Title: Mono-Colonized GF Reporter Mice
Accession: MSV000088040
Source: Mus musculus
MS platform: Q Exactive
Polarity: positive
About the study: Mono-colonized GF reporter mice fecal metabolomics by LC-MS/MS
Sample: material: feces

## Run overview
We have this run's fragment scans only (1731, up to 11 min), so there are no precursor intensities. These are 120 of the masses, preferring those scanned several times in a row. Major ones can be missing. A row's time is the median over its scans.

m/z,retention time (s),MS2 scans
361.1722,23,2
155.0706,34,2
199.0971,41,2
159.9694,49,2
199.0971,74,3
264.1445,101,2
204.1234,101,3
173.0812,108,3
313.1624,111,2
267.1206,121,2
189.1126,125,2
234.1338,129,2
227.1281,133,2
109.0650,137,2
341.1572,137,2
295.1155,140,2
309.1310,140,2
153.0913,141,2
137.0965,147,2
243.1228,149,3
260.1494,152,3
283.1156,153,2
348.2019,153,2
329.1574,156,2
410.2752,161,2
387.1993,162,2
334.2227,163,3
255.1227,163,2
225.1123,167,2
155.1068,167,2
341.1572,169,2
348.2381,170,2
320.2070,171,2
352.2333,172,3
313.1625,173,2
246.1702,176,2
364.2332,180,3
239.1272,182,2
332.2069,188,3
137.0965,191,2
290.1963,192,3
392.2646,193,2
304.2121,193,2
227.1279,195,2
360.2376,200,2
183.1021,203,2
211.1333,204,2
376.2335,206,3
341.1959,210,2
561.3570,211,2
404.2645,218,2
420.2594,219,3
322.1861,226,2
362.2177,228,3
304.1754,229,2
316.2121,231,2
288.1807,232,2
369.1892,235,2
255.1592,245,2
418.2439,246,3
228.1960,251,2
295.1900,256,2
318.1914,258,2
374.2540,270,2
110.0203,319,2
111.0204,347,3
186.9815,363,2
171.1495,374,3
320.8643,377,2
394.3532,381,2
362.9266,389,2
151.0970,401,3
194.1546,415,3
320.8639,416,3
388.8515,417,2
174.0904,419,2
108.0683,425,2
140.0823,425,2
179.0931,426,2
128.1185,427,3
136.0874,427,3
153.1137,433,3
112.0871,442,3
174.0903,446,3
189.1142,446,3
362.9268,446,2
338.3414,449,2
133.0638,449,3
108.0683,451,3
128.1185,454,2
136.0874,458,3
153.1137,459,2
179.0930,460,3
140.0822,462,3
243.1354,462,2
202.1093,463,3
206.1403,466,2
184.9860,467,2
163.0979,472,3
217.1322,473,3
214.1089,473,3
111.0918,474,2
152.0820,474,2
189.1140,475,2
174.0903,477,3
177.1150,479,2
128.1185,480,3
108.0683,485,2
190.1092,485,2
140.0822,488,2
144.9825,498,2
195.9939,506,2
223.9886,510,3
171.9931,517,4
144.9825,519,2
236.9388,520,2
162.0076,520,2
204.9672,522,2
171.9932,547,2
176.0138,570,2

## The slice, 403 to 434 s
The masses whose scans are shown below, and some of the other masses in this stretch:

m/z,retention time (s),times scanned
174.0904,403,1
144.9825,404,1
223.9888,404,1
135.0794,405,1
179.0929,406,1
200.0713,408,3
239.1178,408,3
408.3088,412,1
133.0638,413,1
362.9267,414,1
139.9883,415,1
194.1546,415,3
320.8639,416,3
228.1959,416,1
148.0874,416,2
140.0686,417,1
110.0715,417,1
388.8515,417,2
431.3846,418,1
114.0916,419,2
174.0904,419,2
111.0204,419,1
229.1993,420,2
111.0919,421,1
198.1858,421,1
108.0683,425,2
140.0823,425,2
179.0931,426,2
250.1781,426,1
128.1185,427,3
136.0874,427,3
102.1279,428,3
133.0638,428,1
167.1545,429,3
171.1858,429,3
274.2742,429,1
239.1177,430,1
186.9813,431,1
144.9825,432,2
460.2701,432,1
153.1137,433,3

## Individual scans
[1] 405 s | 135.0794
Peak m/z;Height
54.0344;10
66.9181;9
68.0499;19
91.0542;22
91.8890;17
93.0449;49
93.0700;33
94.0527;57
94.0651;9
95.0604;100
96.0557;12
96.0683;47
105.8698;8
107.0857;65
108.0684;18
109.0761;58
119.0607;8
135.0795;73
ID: Precursor loses HCN to 108.0684, CO to 107.0857, C2H2O to 93.0700. Low-mass fragments fit 119.0607 C7H7N2+, 107.0857 C8H11+, 96.0557 C4H6N3+, 95.0604 C5H7N2+, 94.0651 C6H8N+, 93.0700 C7H9+, 93.0449 C5H5N2+, 91.0542 C7H7+, 68.0499 C4H6N+. Possible markers: 91.0542 (benzyl or tropylium).

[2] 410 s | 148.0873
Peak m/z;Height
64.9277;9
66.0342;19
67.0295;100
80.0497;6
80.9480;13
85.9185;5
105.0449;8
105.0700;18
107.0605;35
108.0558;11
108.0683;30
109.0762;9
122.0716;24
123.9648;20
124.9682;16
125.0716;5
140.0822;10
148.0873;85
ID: Formula candidates: C8H10N3+ 0.70. If C8H10N3+: assigned product ions: 122.0716 C6H8N3+, 109.0762 C6H9N2+, 108.0558 C5H6N3+, 107.0605 C6H7N2+, 105.0449 C6H5N2+, 80.0497 C5H6N+, 67.0295 C3H3N2+, 66.0342 C4H4N+.

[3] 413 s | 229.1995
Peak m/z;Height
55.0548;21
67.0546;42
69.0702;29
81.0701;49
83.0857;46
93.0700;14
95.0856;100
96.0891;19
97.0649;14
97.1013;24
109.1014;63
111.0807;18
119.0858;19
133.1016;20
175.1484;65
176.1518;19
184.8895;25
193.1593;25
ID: Ion C13H26NO2+, likely [M+H]+ of C13H25NO2; structure open. What was isolated is the M+1 isotope of that ion. Confidence 0.80.

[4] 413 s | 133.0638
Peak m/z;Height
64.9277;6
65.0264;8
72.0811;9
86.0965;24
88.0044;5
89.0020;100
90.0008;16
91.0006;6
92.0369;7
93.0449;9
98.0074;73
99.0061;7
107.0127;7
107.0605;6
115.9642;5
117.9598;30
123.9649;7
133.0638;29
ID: Low-mass fragments fit 93.0449 C5H5N2+, 86.0965 C5H12N+, 72.0811 C4H10N+. Possible markers: 86.0965 (leucine or isoleucine immonium).

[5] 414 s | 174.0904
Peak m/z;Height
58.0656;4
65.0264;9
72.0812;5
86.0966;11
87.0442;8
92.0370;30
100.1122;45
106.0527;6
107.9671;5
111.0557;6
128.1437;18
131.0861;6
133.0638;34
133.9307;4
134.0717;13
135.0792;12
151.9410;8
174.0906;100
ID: Low-mass fragments fit 134.0717 C7H8N3+, 131.0861 C10H11+, 100.1122 C6H14N+, 86.0966 C5H12N+, 72.0812 C4H10N+, 58.0656 C3H8N+. Possible markers: 86.0966 (leucine or isoleucine immonium).

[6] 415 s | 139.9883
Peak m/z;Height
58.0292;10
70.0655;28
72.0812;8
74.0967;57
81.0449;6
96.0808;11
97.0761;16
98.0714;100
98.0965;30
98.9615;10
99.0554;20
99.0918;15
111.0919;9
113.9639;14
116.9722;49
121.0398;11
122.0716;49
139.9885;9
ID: No annotation.

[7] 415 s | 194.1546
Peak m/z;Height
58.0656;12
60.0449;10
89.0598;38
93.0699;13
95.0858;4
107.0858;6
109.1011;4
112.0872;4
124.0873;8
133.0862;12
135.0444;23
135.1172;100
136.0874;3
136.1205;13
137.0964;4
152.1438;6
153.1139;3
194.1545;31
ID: Ion C12H20NO+, likely [M+H]+ of C12H19NO; structure open. A better scan would help confirm this. Confidence 0.77.
Assigned peaks: 194.1545 = C12H20NO+ precursor | 152.1438 = C10H18N+ (C2H2O lost) | 137.0964 = C9H13O+ (C3H7N lost) | 135.1172 = C10H15+ (C2H5NO lost) | 107.0858 = C8H11+ (C4H9NO lost) | 93.0699 = C7H9+ | 60.0449 = C2H6NO+ | 58.0656 = C3H8N+

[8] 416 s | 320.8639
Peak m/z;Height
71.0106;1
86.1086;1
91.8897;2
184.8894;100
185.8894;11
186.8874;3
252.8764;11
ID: Reads as inorganic or metal-containing ion. Confidence 0.80.

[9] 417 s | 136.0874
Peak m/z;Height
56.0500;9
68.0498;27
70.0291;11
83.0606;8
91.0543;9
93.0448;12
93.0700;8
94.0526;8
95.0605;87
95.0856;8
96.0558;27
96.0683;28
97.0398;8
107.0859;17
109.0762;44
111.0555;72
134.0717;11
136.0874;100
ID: Best ion formula, uncertain: C7H10N3+. Confidence 0.82.
Assigned peaks: 136.0874 = C7H10N3+ precursor | 109.0762 = C6H9N2+ (HCN lost) | 96.0558 = C4H6N3+ (C3H4 lost) | 95.0605 = C5H7N2+ (C2H3N lost) | 93.0448 = C5H5N2+ (C2H5N lost) | 83.0606 = C4H7N2+ (C3H3N lost) | 68.0498 = C4H6N+ (C3H4N2 lost) | 56.0500 = C3H6N+ (C4H4N2 lost)

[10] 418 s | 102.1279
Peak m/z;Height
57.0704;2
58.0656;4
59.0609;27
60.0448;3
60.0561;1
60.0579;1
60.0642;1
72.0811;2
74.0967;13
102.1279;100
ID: The ion is C6H16N+.

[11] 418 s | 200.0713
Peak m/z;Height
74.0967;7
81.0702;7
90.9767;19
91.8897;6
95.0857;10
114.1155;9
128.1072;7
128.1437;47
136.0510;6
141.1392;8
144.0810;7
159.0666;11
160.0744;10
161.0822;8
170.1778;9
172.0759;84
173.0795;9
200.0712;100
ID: Precursor loses CO to 172.0759. Low-mass fragments fit 159.0666 C8H7N4+, 144.0810 C10H10N+.

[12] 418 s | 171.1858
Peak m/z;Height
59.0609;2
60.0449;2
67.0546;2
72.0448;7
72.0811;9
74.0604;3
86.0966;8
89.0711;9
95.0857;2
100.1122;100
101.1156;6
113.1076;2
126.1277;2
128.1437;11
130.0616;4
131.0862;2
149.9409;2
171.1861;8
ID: Ion C10H23N2+, likely [M+H]+ of C10H22N2; structure open. Confidence 0.89.
Assigned peaks: 171.1861 = C10H23N2+ precursor | 128.1437 = C8H18N+ (C2H5N lost) | 100.1122 = C6H14N+ (C4H9N lost) | 86.0966 = C5H12N+ (C5H11N lost) | 72.0811 = C4H10N+ (C6H13N lost)

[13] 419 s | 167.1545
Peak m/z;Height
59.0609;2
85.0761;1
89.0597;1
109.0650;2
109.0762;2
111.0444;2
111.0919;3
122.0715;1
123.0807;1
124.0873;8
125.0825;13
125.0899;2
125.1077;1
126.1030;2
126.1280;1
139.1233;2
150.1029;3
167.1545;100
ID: Best ion formula, uncertain: C10H19N2+. This spectrum alone may not be enough to confirm it.

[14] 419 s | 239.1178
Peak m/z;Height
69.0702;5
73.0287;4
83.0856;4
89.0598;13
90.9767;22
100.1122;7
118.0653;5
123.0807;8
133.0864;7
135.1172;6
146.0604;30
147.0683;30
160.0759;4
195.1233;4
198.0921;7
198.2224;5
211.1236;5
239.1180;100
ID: Ion C15H15N2O+, likely [M+H]+ of C15H14N2O; structure open. A better scan would help confirm this. Confidence 0.84.
Structure candidates for C15H14N2O [M+H]+, most likely first: 1-methyl-3-(pyridin-4-ylmethyl)-3H-indol-2-one, CN1C(=O)C(Cc2ccncc2)c2ccccc21 (8%) | 1-methyl-3-(pyridin-3-ylmethyl)-3H-indol-2-one, CN1C(=O)C(Cc2cccnc2)c2ccccc21 (3%) | other (89%)
Assigned peaks: 239.1180 = C15H15N2O+ precursor | 211.1236 = C14H15N2+ (CO lost) | 198.0921 = C13H12NO+ (C2H3N lost) | 160.0759 = C10H10NO+ (C5H5N lost) | 147.0683 = C9H9NO+• | 146.0604 = C9H8NO+ (C6H7N lost) | 118.0653 = C8H8N+ | 69.0702 = C5H9+

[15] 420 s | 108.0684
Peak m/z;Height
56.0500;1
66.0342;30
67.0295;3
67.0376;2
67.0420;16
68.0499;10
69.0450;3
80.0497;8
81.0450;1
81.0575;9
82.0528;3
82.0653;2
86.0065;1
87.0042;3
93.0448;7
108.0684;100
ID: Precursor loses HCN to 81.0575. Low-mass fragments fit 93.0448 C5H5N2+, 80.0497 C5H6N+, 69.0450 C3H5N2+, 68.0499 C4H6N+, 67.0295 C3H3N2+, 66.0342 C4H4N+.

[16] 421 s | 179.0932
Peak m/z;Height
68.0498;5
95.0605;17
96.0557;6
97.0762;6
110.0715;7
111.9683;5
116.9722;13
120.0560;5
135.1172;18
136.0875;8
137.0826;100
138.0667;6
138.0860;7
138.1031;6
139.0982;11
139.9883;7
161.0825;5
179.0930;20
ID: Ion C8H11N4O+, likely [M+H]+ of C8H10N4O; structure open. Confidence 0.82.
Assigned peaks: 179.0930 = C8H11N4O+ precursor | 161.0825 = C8H9N4+ (H2O lost) | 138.0667 = C6H8N3O+ (C2H3N lost) | 137.0826 = C6H9N4+ (C2H2O lost) | 136.0875 = C7H10N3+ (HNCO lost) | 120.0560 = C6H6N3+ (C2H5NO lost) | 110.0715 = C5H8N3+ (C3H3NO lost) | 97.0762 = C5H9N2+ (C3H2N2O lost) | 96.0557 = C4H6N3+ (C4H5NO lost) | 95.0605 = C5H7N2+ (C3H4N2O lost) | 68.0498 = C4H6N+

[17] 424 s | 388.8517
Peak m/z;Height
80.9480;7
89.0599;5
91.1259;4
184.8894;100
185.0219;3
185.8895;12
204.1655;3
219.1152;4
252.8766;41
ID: Reads as inorganic or metal-containing ion. Confidence 0.80.

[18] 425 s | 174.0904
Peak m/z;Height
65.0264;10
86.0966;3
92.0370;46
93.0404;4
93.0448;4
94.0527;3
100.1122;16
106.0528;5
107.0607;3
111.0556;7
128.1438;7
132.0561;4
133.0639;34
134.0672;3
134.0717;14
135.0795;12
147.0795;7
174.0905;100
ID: Precursor loses HCN to 147.0795. Low-mass fragments fit 134.0717 C7H8N3+, 132.0561 C7H6N3+, 107.0607 C6H7N2+, 100.1122 C6H14N+, 86.0966 C5H12N+.

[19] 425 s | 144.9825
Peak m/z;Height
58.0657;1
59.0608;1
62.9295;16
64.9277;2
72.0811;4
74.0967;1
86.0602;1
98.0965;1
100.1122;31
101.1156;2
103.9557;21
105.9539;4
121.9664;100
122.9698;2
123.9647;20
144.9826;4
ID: Reads as inorganic or metal-containing ion. Confidence 0.80.

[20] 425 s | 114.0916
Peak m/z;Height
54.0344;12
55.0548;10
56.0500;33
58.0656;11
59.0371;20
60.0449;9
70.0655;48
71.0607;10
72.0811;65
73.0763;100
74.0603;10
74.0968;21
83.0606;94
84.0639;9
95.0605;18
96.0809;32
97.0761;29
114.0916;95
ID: Ion C6H12NO+, likely [M+H]+ of C6H11NO; structure open. Confidence 0.77.
Assigned peaks: 114.0916 = C6H12NO+ precursor | 96.0809 = C6H10N+ (H2O lost) | 74.0603 = C3H8NO+ (C3H4 lost) | 72.0811 = C4H10N+ (C2H2O lost) | 70.0655 = C4H8N+ (C2H4O lost) | 60.0449 = C2H6NO+ (C4H6 lost) | 58.0656 = C3H8N+ (C3H4O lost) | 56.0500 = C3H6N+ (C3H6O lost) | 55.0548 = C4H7+ (C2H5NO lost) | 54.0344 = C3H4N+ (C3H8O lost)

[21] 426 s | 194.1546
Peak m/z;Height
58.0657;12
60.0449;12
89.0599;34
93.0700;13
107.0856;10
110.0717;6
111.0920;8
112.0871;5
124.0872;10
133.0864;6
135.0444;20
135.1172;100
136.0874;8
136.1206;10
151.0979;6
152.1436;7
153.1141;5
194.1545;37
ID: Ion C12H20NO+, likely [M+H]+ of C12H19NO; structure open. A better scan would help confirm this. Confidence 0.77.
Assigned peaks: 194.1545 = C12H20NO+ precursor | 152.1436 = C10H18N+ (C2H2O lost) | 135.1172 = C10H15+ (C2H5NO lost) | 107.0856 = C8H11+ (C4H9NO lost) | 93.0700 = C7H9+ | 60.0449 = C2H6NO+ | 58.0657 = C3H8N+

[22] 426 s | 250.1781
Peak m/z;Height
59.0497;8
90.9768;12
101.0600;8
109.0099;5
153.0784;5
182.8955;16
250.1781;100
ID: The ion is C13H25NNaO2+. This ion alone may not settle the call.

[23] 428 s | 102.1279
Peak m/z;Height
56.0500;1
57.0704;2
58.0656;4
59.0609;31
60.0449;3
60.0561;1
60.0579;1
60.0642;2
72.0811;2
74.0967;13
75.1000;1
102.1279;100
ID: The ion is C6H16N+.

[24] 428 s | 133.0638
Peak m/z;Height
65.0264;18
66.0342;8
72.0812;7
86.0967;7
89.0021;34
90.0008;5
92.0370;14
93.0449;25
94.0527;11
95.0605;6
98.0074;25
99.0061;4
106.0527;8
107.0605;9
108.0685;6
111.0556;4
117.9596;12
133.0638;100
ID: Precursor loses HCN to 106.0527. Low-mass fragments fit 93.0449 C5H5N2+, 86.0967 C5H12N+, 72.0812 C4H10N+, 66.0342 C4H4N+. Possible markers: 86.0967 (leucine or isoleucine immonium).

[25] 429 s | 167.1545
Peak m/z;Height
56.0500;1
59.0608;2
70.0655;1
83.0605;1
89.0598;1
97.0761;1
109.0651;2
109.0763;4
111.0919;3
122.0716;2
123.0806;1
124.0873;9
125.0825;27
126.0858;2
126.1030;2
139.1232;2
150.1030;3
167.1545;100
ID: Best ion formula, uncertain: C10H19N2+. This spectrum alone may not be enough to confirm it.

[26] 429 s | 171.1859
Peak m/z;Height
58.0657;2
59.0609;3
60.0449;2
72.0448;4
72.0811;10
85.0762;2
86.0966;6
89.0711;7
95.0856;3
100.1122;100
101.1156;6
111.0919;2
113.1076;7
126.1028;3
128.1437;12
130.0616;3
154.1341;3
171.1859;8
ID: Ion C10H23N2+, likely [M+H]+ of C10H22N2; structure open. Confidence 0.87.
Assigned peaks: 171.1859 = C10H23N2+ precursor | 128.1437 = C8H18N+ (C2H5N lost) | 113.1076 = C6H13N2+ (C4H10 lost) | 100.1122 = C6H14N+ (C4H9N lost) | 86.0966 = C5H12N+ (C5H11N lost) | 72.0811 = C4H10N+ (C6H13N lost)

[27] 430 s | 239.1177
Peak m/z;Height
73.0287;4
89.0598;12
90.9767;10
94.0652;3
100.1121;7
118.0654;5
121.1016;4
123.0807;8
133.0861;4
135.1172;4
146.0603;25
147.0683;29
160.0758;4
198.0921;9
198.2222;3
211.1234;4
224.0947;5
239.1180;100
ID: The ion is C15H15N2O+. A better scan would help confirm this. Confidence 0.96.
Assigned peaks: 239.1180 = C15H15N2O+ precursor | 224.0947 = C14H12N2O+• | 211.1234 = C14H15N2+ (CO lost) | 198.0921 = C13H12NO+ (C2H3N lost) | 160.0758 = C10H10NO+ (C5H5N lost) | 147.0683 = C9H9NO+• | 146.0603 = C9H8NO+ (C6H7N lost) | 118.0654 = C8H8N+ | 94.0652 = C6H8N+

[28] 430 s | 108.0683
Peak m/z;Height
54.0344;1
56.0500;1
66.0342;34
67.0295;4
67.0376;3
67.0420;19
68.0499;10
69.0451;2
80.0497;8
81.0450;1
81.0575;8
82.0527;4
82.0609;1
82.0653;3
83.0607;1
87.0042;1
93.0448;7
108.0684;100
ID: Precursor loses HCN to 81.0575. Low-mass fragments fit 93.0448 C5H5N2+, 80.0497 C5H6N+, 69.0451 C3H5N2+, 68.0499 C4H6N+, 67.0295 C3H3N2+, 66.0342 C4H4N+.

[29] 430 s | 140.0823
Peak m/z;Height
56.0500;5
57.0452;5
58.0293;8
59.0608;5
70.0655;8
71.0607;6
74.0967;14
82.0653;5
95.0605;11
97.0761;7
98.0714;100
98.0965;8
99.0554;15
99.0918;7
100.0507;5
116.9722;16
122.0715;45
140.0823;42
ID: Ion C6H10N3O+, likely [M+H]+ of C6H9N3O; structure open. Confidence 0.85.
Assigned peaks: 140.0823 = C6H10N3O+ precursor | 122.0715 = C6H8N3+ (H2O lost) | 100.0507 = C3H6N3O+ (C3H4 lost) | 99.0554 = C4H7N2O+ (C2H3N lost) | 98.0714 = C4H8N3+ (C2H2O lost) | 97.0761 = C5H9N2+ (HNCO lost) | 95.0605 = C5H7N2+ (CH3NO lost) | 82.0653 = C5H8N+ (CH2N2O lost) | 71.0607 = C3H7N2+ (C3H3NO lost) | 70.0655 = C4H8N+ (C2H2N2O lost) | 59.0608 = C2H7N2+ (C4H3NO lost) | 58.0293 = C2H4NO+ (C4H6N2 lost) | 57.0452 = C2H5N2+ (C4H5NO lost) | 56.0500 = C3H6N+ (C3H4N2O lost)

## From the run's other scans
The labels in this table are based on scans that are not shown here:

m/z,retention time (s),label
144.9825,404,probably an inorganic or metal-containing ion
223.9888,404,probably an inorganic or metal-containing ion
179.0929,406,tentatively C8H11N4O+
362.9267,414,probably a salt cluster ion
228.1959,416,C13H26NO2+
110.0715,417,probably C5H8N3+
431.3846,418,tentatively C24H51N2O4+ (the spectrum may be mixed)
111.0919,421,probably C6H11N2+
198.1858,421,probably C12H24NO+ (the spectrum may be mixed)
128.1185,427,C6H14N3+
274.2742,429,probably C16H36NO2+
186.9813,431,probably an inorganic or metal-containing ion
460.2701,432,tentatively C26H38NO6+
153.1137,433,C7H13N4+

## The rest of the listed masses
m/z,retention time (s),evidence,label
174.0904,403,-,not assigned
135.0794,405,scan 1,not assigned
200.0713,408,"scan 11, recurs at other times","not assigned (perhaps background, or a peak's tail)"
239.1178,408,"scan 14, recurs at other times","probably C15H14N2O [M+H]+ (perhaps background, or a peak's tail)"
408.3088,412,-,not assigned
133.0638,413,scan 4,not assigned
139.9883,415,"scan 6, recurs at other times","not assigned (perhaps background, or a peak's tail)"
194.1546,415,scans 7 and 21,probably C12H19NO [M+H]+
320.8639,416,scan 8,probably an inorganic or metal-containing ion
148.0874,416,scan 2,not assigned
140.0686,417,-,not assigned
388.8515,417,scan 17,probably an inorganic or metal-containing ion
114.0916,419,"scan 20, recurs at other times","probably C6H11NO [M+H]+ (perhaps background, or a peak's tail)"
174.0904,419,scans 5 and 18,not assigned
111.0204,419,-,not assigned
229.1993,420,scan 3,perhaps an isotope peak of C13H26NO2+
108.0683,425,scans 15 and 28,not assigned
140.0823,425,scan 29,probably C6H9N3O [M+H]+
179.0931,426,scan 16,probably C8H10N4O [M+H]+
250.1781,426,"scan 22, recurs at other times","probably C13H25NNaO2+ (perhaps background, or a peak's tail)"
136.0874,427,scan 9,tentatively C7H10N3+
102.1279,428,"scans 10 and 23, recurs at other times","probably C6H16N+ (perhaps background, or a peak's tail)"
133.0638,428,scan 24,not assigned
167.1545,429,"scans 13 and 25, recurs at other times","tentatively C10H19N2+ (perhaps background, or a peak's tail)"
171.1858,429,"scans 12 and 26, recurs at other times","probably C10H22N2 [M+H]+ (perhaps background, or a peak's tail)"
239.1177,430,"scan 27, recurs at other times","probably C15H15N2O+ (perhaps background, or a peak's tail)"
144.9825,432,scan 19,probably an inorganic or metal-containing ion